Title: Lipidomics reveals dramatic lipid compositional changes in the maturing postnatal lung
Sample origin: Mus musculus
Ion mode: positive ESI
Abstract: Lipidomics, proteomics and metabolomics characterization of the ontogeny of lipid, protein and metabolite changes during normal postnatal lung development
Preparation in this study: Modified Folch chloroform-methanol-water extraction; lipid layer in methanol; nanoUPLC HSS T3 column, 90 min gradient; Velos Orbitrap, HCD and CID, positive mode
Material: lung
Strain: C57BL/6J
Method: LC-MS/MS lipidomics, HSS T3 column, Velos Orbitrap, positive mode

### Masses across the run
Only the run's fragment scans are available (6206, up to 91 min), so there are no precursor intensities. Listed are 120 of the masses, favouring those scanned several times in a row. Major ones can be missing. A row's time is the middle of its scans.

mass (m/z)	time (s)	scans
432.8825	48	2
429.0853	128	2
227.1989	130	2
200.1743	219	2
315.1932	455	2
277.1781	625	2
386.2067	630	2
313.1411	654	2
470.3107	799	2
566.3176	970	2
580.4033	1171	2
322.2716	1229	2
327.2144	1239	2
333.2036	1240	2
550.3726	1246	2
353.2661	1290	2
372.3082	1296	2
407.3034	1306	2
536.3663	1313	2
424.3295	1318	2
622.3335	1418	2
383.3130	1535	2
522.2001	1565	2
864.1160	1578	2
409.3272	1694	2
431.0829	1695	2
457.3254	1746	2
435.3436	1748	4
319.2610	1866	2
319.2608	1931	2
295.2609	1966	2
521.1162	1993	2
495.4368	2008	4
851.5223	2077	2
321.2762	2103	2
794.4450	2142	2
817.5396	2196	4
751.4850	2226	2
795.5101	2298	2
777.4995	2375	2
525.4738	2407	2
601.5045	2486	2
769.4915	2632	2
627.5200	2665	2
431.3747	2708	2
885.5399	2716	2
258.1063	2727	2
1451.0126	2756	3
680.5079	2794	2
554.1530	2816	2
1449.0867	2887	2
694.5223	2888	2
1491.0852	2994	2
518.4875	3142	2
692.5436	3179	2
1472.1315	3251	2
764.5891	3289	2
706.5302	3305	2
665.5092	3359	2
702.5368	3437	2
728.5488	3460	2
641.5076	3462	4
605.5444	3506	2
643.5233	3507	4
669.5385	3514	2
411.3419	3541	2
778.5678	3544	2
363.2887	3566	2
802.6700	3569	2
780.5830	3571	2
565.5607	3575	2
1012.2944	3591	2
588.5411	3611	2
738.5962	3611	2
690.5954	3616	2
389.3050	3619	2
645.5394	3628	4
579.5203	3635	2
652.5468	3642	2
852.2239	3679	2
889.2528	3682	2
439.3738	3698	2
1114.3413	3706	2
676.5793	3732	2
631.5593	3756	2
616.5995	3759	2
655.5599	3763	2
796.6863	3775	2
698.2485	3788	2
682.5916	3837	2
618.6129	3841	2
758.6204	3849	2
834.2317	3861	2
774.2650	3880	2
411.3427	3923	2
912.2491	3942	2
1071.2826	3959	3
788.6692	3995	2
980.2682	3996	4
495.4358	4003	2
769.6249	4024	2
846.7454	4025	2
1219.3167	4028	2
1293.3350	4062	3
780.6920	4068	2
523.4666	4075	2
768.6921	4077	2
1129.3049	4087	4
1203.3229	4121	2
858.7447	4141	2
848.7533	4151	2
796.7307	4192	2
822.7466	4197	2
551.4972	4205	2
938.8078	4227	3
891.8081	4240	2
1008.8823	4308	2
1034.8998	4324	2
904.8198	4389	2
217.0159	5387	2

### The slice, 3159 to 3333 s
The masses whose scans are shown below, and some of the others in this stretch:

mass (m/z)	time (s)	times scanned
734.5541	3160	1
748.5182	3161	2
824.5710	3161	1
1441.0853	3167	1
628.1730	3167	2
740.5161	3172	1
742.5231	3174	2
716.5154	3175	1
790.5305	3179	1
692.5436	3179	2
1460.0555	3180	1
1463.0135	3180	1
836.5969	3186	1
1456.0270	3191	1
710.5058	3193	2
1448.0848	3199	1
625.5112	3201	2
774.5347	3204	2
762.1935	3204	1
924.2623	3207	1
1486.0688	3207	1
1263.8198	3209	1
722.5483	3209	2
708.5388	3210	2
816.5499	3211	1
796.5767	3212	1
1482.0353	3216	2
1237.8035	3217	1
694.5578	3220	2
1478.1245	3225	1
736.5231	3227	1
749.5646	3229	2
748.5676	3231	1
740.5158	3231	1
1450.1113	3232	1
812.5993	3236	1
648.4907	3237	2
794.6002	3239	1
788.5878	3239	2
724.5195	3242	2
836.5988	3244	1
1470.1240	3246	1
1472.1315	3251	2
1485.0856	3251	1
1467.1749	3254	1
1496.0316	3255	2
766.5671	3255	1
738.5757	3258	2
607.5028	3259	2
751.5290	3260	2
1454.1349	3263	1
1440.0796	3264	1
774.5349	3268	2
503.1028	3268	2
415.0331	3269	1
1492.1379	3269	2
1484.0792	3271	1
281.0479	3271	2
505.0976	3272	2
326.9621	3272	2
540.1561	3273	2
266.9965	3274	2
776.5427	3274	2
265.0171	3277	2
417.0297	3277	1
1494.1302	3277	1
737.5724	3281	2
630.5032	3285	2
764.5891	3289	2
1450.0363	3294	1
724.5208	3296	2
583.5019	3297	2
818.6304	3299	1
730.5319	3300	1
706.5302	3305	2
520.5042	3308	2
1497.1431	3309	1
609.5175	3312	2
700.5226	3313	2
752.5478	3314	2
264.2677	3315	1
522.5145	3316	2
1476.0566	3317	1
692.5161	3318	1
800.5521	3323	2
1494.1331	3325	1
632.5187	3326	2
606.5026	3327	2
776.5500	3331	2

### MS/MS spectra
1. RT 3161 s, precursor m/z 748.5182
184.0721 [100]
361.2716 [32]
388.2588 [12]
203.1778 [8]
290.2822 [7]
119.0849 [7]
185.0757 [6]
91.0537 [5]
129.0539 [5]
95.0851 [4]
Ion formula C43H75NO7P+; adduct and structure open. Likely class: Glycerophospholipids.
Fragment ions:
  388.2588 = C20H39NO4P+
  361.2716 = C23H37O3+
  290.2822 = C20H36N+
  203.1778 = C15H23+
  184.0721 = C5H15NO4P+
  129.0539 = C6H9O3+
  119.0849 = C9H11+
  95.0851 = C7H11+
  91.0537 = C7H7+

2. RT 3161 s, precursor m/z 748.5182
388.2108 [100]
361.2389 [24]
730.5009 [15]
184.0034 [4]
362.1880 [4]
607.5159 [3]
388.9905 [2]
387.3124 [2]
Ion formula C43H75NO7P+; adduct and structure open. This scan alone may not settle the call.

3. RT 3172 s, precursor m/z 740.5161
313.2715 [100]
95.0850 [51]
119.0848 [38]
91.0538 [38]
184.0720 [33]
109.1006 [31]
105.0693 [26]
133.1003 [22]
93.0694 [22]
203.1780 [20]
Ion formula C41H75NO8P+; adduct and structure open.
Fragment ions:
  313.2715 = C19H37O3+
  203.1780 = C15H23+
  184.0720 = C5H15NO4P+
  133.1003 = C10H13+
  119.0848 = C9H11+
  109.1006 = C8H13+
  105.0693 = C8H9+
  95.0850 = C7H11+
  93.0694 = C7H9+
  91.0538 = C7H7+

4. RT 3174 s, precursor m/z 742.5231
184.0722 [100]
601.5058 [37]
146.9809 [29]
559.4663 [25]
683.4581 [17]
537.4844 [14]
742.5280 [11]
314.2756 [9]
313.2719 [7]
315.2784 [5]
Best ion formula, uncertain: C41H75NO8P+. The selected precursor is its M+2 isotope peak.

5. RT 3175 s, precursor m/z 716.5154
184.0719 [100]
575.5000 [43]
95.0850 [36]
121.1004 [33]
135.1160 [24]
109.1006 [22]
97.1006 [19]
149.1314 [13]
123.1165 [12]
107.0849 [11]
Ion formula C39H75NO8P+; adduct and structure open.
Fragment ions:
  575.5000 = C37H67O4+
  184.0719 = C5H15NO4P+
  149.1314 = C11H17+
  135.1160 = C10H15+
  123.1165 = C9H15+
  121.1004 = C9H13+
  109.1006 = C8H13+
  107.0849 = C8H11+
  97.1006 = C7H13+
  95.0850 = C7H11+

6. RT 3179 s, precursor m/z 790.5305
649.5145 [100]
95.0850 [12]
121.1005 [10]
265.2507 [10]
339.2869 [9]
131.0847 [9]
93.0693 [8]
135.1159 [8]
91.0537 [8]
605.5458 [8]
[M+H]+ of PE 40:7, C45H76NO8P (rule-based lipid annotation).
Fragment ions:
  649.5145 = C43H69O4+
  605.5458 = C39H73O4+
  339.2869 = C21H39O3+
  265.2507 = C18H33O+
  135.1159 = C10H15+
  131.0847 = C10H11+
  121.1005 = C9H13+
  95.0850 = C7H11+
  93.0693 = C7H9+
  91.0537 = C7H7+

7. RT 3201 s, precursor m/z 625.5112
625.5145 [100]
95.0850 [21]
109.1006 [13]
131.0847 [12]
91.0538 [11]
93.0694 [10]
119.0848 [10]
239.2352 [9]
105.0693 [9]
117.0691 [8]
Ion formula C41H69O4+; adduct and structure open. Likely class: Glycerolipids.
Fragment ions:
  625.5145 = C41H69O4+ (precursor)
  239.2352 = C16H31O+
  131.0847 = C10H11+
  119.0848 = C9H11+
  117.0691 = C9H9+
  109.1006 = C8H13+
  105.0693 = C8H9+
  95.0850 = C7H11+
  93.0694 = C7H9+
  91.0538 = C7H7+

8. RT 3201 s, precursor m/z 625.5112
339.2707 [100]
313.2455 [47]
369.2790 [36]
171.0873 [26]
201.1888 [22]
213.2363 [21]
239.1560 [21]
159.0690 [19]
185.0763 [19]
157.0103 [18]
Ion formula C41H69O4+; adduct and structure open. This scan alone may not settle the call. Much of the strong signal is not assigned to this ion.

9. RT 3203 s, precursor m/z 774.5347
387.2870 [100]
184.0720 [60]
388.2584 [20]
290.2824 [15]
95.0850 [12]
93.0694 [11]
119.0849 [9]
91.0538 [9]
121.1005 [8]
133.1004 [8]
Ion formula C45H77NO7P+; adduct and structure open. Likely class: Glycerophospholipids.
Fragment ions:
  388.2584 = C20H39NO4P+
  387.2870 = C25H39O3+
  290.2824 = C20H36N+
  184.0720 = C5H15NO4P+
  133.1004 = C10H13+
  121.1005 = C9H13+
  119.0849 = C9H11+
  95.0850 = C7H11+
  93.0694 = C7H9+
  91.0538 = C7H7+

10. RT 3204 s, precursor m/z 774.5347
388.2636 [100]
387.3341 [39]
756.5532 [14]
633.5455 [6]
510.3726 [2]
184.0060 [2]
Ion formula C45H77NO7P+; adduct and structure open. This scan alone may not settle the call.

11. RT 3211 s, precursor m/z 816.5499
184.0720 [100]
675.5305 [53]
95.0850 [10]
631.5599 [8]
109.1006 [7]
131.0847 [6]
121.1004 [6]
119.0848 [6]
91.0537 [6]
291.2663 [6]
Ion formula C47H79NO8P+; adduct and structure open. Likely class: Glycerophospholipids.
Fragment ions:
  675.5305 = C45H71O4+
  631.5599 = C41H75O4+
  291.2663 = C20H35O+
  184.0720 = C5H15NO4P+
  131.0847 = C10H11+
  121.1004 = C9H13+
  119.0848 = C9H11+
  109.1006 = C8H13+
  95.0850 = C7H11+
  91.0537 = C7H7+

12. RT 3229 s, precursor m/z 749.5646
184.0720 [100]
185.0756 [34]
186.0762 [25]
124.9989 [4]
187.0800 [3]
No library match. Formula candidates: C40H83N2O6P2+ 0.09.

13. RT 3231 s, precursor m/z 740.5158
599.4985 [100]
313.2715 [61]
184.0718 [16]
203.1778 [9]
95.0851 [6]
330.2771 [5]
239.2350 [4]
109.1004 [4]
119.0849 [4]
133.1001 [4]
Ion formula C41H75NO8P+; adduct and structure open.
Fragment ions:
  599.4985 = C39H67O4+
  330.2771 = C22H36NO+
  313.2715 = C19H37O3+
  239.2350 = C16H31O+
  203.1778 = C15H23+
  184.0718 = C5H15NO4P+
  119.0849 = C9H11+
  109.1004 = C8H13+
  95.0851 = C7H11+

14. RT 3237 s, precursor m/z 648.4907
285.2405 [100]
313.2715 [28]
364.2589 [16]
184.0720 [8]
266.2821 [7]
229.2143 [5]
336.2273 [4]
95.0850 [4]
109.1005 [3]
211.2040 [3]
Tentatively the lipid PE O-30:1 (C35H70NO7P, [M+H]+).
Fragment ions:
  364.2589 = C18H39NO4P+
  336.2273 = C16H35NO4P+
  313.2715 = C19H37O3+
  285.2405 = C17H33O3+
  266.2821 = C18H36N+
  229.2143 = C14H29O2+
  184.0720 = C5H15NO4P+

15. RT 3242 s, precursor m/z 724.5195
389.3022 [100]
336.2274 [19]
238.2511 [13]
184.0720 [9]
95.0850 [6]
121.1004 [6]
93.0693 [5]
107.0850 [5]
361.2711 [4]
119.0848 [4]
Likely formula C41H74NO7P ([M+H]+, ion C41H75NO7P+). Likely class: Glycerophospholipids.
Fragment ions:
  389.3022 = C25H41O3+
  361.2711 = C23H37O3+
  336.2274 = C16H35NO4P+
  238.2511 = C16H32N+
  184.0720 = C5H15NO4P+
  121.1004 = C9H13+
  119.0848 = C9H11+
  107.0850 = C8H11+
  95.0850 = C7H11+
  93.0693 = C7H9+

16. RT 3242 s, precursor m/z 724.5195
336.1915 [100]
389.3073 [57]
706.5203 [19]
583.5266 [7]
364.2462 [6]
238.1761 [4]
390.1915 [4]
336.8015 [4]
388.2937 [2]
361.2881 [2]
Likely formula C41H74NO7P ([M+H]+, ion C41H75NO7P+). This scan alone may not settle the call.
Fragment ions:
  389.3073 = C28H39N+•
  364.2462 = C21H34NO4+
  336.1915 = C15H31NO5P+

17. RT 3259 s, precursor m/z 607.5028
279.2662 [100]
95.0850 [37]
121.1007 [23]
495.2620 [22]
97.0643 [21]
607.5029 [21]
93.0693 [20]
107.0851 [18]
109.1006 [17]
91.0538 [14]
Best ion formula, uncertain: C41H67O3+.
Fragment ions:
  607.5029 = C41H67O3+ (precursor)
  279.2662 = C19H35O+
  121.1007 = C9H13+
  109.1006 = C8H13+
  107.0851 = C8H11+
  97.0643 = C6H9O+
  95.0850 = C7H11+
  93.0693 = C7H9+
  91.0538 = C7H7+

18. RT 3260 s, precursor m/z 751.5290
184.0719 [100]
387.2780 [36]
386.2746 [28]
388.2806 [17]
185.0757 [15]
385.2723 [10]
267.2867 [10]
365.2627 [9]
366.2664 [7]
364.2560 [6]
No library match. No formula scored well.

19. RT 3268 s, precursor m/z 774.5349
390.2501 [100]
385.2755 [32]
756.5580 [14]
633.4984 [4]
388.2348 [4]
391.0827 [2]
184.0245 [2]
Best ion formula, uncertain: C45H77NO7P+.
Fragment ions:
  633.4984 = C39H70O4P+
  385.2755 = C28H35N+•

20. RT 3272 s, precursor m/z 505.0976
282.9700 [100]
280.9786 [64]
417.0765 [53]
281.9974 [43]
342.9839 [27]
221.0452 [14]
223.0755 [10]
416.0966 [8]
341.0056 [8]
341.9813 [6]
Reads as siloxane background ion. This scan alone may not settle the call.

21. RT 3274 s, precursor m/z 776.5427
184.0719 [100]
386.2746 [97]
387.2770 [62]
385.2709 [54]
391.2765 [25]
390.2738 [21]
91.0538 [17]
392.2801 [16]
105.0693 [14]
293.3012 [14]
Best ion formula, uncertain: C45H77NO7P+. The selected precursor is its M+2 isotope peak.

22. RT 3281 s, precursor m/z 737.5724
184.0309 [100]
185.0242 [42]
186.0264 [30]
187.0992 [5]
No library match. Formula candidates: C39H82N2O8P+ 0.19.

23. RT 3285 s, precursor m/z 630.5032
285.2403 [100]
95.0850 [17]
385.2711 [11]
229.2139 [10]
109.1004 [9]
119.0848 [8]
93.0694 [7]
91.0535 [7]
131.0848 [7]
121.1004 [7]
Tentative: DG 14:0_22:6 (C39H64O5, [M+NH4]+).
Fragment ions:
  385.2711 = C25H37O3+
  285.2403 = C17H33O3+
  131.0848 = C10H11+
  121.1004 = C9H13+
  119.0848 = C9H11+
  109.1004 = C8H13+
  95.0850 = C7H11+
  93.0694 = C7H9+
  91.0535 = C7H7+

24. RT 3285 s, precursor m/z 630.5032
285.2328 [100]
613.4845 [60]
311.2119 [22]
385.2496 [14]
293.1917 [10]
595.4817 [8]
Ion formula C39H68NO5+; adduct and structure open. This scan alone may not settle the call. Much of the strong signal is not assigned to this ion.

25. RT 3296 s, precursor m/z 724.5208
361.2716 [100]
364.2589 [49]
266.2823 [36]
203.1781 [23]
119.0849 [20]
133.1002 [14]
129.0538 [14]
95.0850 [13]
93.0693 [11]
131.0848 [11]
Ion formula C41H75NO7P+; adduct and structure open.
Fragment ions:
  364.2589 = C18H39NO4P+
  361.2716 = C23H37O3+
  266.2823 = C18H36N+
  203.1781 = C15H23+
  133.1002 = C10H13+
  131.0848 = C10H11+
  129.0538 = C6H9O3+
  119.0849 = C9H11+
  95.0850 = C7H11+
  93.0693 = C7H9+

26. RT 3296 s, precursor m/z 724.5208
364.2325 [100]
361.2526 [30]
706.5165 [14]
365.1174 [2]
Best ion formula, uncertain: C41H75NO7P+. This scan alone may not settle the call.

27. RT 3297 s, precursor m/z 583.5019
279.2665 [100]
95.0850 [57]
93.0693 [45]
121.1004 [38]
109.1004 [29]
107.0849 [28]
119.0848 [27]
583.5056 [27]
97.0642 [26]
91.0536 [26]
Best ion formula, uncertain: C39H67O3+.
Fragment ions:
  583.5056 = C39H67O3+ (precursor)
  279.2665 = C19H35O+
  121.1004 = C9H13+
  119.0848 = C9H11+
  109.1004 = C8H13+
  107.0849 = C8H11+
  97.0642 = C6H9O+
  95.0850 = C7H11+
  93.0693 = C7H9+
  91.0536 = C7H7+

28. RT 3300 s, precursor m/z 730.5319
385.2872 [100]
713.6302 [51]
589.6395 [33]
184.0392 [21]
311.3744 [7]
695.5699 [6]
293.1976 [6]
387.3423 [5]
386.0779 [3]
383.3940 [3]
Best ion formula, uncertain: C40H77NO8P+. Likely class: Glycerophospholipids.
Fragment ions:
  385.2872 = C29H37+
  184.0392 = C11H6NO2+

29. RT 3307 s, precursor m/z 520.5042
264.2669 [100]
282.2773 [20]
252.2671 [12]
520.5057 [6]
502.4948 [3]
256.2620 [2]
The fragments point to ceramide: Cer 18:1;O2/16:0, C34H67NO3, [M+H-H2O]+.
Fragment ions:
  520.5057 = C34H66NO2+ (precursor)
  282.2773 = C18H36NO+
  264.2669 = C18H34N+
  252.2671 = C17H34N+

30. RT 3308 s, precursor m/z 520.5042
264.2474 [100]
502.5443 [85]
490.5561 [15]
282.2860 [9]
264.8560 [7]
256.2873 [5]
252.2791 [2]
Ion formula C34H66NO2+; adduct and structure open. This scan alone may not settle the call. Much of the strong signal is not assigned to this ion.

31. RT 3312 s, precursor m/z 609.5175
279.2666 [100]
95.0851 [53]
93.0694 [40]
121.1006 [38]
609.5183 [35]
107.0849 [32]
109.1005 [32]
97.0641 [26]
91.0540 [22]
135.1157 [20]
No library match. Formula candidates: C41H69O3+ 0.57; C36H69N2O5+ 0.08. If right, neutral C41H68O3, [M+H]+. Under C41H69O3+: peaks explained: 279.2666 C19H35O+, 135.1157 C10H15+, 121.1006 C9H13+, 109.1005 C8H13+, 107.0849 C8H11+, 97.0641 C6H9O+, 95.0851 C7H11+, 93.0694 C7H9+, 91.0540 C7H7+.

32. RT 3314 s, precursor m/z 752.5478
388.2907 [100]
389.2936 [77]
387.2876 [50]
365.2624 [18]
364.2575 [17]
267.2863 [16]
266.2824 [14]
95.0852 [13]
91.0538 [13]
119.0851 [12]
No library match. No formula scored well. Low-mass fragments fit 119.0851 C9H11+, 95.0852 C7H11+, 91.0538 C7H7+.

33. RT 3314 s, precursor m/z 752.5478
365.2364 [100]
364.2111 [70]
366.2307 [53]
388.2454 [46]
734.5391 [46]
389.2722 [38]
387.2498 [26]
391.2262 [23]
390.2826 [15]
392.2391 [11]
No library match. No formula scored well. Neutral losses: H2O to 734.5391.

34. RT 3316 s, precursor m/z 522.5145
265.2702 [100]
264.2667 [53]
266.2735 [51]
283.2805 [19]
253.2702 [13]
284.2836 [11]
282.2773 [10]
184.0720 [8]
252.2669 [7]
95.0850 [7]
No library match. No formula scored well. Low-mass fragments fit 95.0850 C7H11+.

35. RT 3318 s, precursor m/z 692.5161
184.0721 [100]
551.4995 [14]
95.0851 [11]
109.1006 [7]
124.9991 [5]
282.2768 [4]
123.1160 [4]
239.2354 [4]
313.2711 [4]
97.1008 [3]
Ion formula C37H75NO8P+; adduct and structure open. Likely class: Glycerophospholipids.
Fragment ions:
  551.4995 = C35H67O4+
  282.2768 = C18H36NO+
  184.0721 = C5H15NO4P+
  124.9991 = C2H6O4P+
  123.1160 = C9H15+
  109.1006 = C8H13+
  95.0851 = C7H11+

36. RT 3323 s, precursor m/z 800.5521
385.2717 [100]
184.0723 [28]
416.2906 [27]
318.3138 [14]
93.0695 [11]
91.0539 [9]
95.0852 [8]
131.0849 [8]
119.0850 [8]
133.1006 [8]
Best ion formula, uncertain: C47H79NO7P+.
Fragment ions:
  385.2717 = C25H37O3+
  318.3138 = C22H40N+
  184.0723 = C5H15NO4P+
  133.1006 = C10H13+
  131.0849 = C10H11+
  119.0850 = C9H11+
  95.0852 = C7H11+
  93.0695 = C7H9+
  91.0539 = C7H7+

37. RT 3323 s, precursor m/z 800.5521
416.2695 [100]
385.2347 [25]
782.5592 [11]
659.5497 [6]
Best ion formula, uncertain: C47H79NO7P+.
Fragment ions:
  659.5497 = C42H76O3P+

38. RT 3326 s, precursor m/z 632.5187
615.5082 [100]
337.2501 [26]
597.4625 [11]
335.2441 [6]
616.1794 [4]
Ion formula C39H70NO5+; adduct and structure open. This scan alone may not settle the call. Much of the strong signal is not assigned to this ion.

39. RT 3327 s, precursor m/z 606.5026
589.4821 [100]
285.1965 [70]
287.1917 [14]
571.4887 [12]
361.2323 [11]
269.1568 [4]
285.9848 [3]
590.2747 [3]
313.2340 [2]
Best ion formula, uncertain: C37H68NO5+. Much of the strong signal is not assigned to this ion.

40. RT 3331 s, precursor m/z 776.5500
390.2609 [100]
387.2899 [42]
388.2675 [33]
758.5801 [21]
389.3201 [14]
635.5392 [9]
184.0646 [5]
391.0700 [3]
Ion formula C45H79NO7P+; adduct and structure open.
Fragment ions:
  635.5392 = C43H71O3+
  390.2609 = C23H36NO4+
  389.3201 = C29H41+
  387.2899 = C28H37N+•

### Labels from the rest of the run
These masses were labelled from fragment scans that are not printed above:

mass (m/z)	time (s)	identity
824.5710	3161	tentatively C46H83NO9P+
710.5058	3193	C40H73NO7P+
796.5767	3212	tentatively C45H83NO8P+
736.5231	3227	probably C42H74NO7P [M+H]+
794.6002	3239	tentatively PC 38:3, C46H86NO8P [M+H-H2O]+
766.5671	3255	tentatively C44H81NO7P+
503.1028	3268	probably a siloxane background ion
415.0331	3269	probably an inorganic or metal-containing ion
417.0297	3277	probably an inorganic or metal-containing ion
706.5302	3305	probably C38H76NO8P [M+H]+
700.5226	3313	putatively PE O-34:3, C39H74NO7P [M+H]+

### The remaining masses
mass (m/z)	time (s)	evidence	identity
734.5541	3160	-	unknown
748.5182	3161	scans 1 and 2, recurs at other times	C43H75NO7P+ (perhaps background, or a peak's tail)
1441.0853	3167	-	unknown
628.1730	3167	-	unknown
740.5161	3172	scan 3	C41H75NO8P+
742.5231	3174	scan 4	perhaps an isotope peak of C41H75NO8P+
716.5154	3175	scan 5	C39H75NO8P+
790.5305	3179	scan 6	PE 40:7, C45H76NO8P [M+H]+
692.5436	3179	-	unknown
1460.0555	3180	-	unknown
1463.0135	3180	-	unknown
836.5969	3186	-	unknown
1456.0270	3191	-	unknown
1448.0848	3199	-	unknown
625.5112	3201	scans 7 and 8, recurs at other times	C41H69O4+ (perhaps background, or a peak's tail)
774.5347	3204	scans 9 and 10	C45H77NO7P+
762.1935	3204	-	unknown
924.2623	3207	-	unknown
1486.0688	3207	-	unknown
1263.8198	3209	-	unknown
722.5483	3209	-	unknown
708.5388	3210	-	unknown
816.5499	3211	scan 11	C47H79NO8P+
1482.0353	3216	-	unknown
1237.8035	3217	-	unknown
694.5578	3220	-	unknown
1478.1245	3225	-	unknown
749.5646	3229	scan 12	unknown
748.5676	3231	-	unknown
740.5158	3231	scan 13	C41H75NO8P+
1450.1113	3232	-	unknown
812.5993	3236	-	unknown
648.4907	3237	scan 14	tentatively PE O-30:1, C35H70NO7P [M+H]+
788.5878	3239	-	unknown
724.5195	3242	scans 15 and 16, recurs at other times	probably C41H74NO7P [M+H]+ (perhaps background, or a peak's tail)
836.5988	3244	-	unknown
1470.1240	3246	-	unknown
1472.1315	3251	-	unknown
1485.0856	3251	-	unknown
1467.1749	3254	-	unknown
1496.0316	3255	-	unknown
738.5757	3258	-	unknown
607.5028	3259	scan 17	tentatively C41H67O3+
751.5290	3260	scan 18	unknown
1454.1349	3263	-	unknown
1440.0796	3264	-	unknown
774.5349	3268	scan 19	tentatively C45H77NO7P+
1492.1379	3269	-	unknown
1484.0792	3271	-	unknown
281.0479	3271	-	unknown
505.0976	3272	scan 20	probably a siloxane background ion
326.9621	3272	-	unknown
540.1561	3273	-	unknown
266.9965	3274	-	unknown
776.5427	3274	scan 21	perhaps an isotope peak of C45H77NO7P+
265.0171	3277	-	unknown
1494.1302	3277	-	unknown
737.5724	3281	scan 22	unknown
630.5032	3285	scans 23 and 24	tentatively DG 14:0_22:6 or an isomer, C39H64O5 [M+NH4]+
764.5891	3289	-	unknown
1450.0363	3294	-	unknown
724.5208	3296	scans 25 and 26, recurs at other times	C41H75NO7P+ (perhaps background, or a peak's tail)
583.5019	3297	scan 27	tentatively C39H67O3+
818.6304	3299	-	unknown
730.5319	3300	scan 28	tentatively C40H77NO8P+
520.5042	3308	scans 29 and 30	Cer 18:1;O2/16:0, C34H67NO3 [M+H-H2O]+
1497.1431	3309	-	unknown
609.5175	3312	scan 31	unknown
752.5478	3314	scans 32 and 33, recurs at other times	unknown (perhaps background, or a peak's tail)
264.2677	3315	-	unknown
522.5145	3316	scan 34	unknown
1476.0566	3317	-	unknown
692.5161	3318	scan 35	C37H75NO8P+
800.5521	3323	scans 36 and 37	tentatively C47H79NO7P+
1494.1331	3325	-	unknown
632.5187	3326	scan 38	probably C39H70NO5+ (the spectrum may be mixed)
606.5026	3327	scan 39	tentatively C37H68NO5+ (the spectrum may be mixed)
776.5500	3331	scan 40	C45H79NO7P+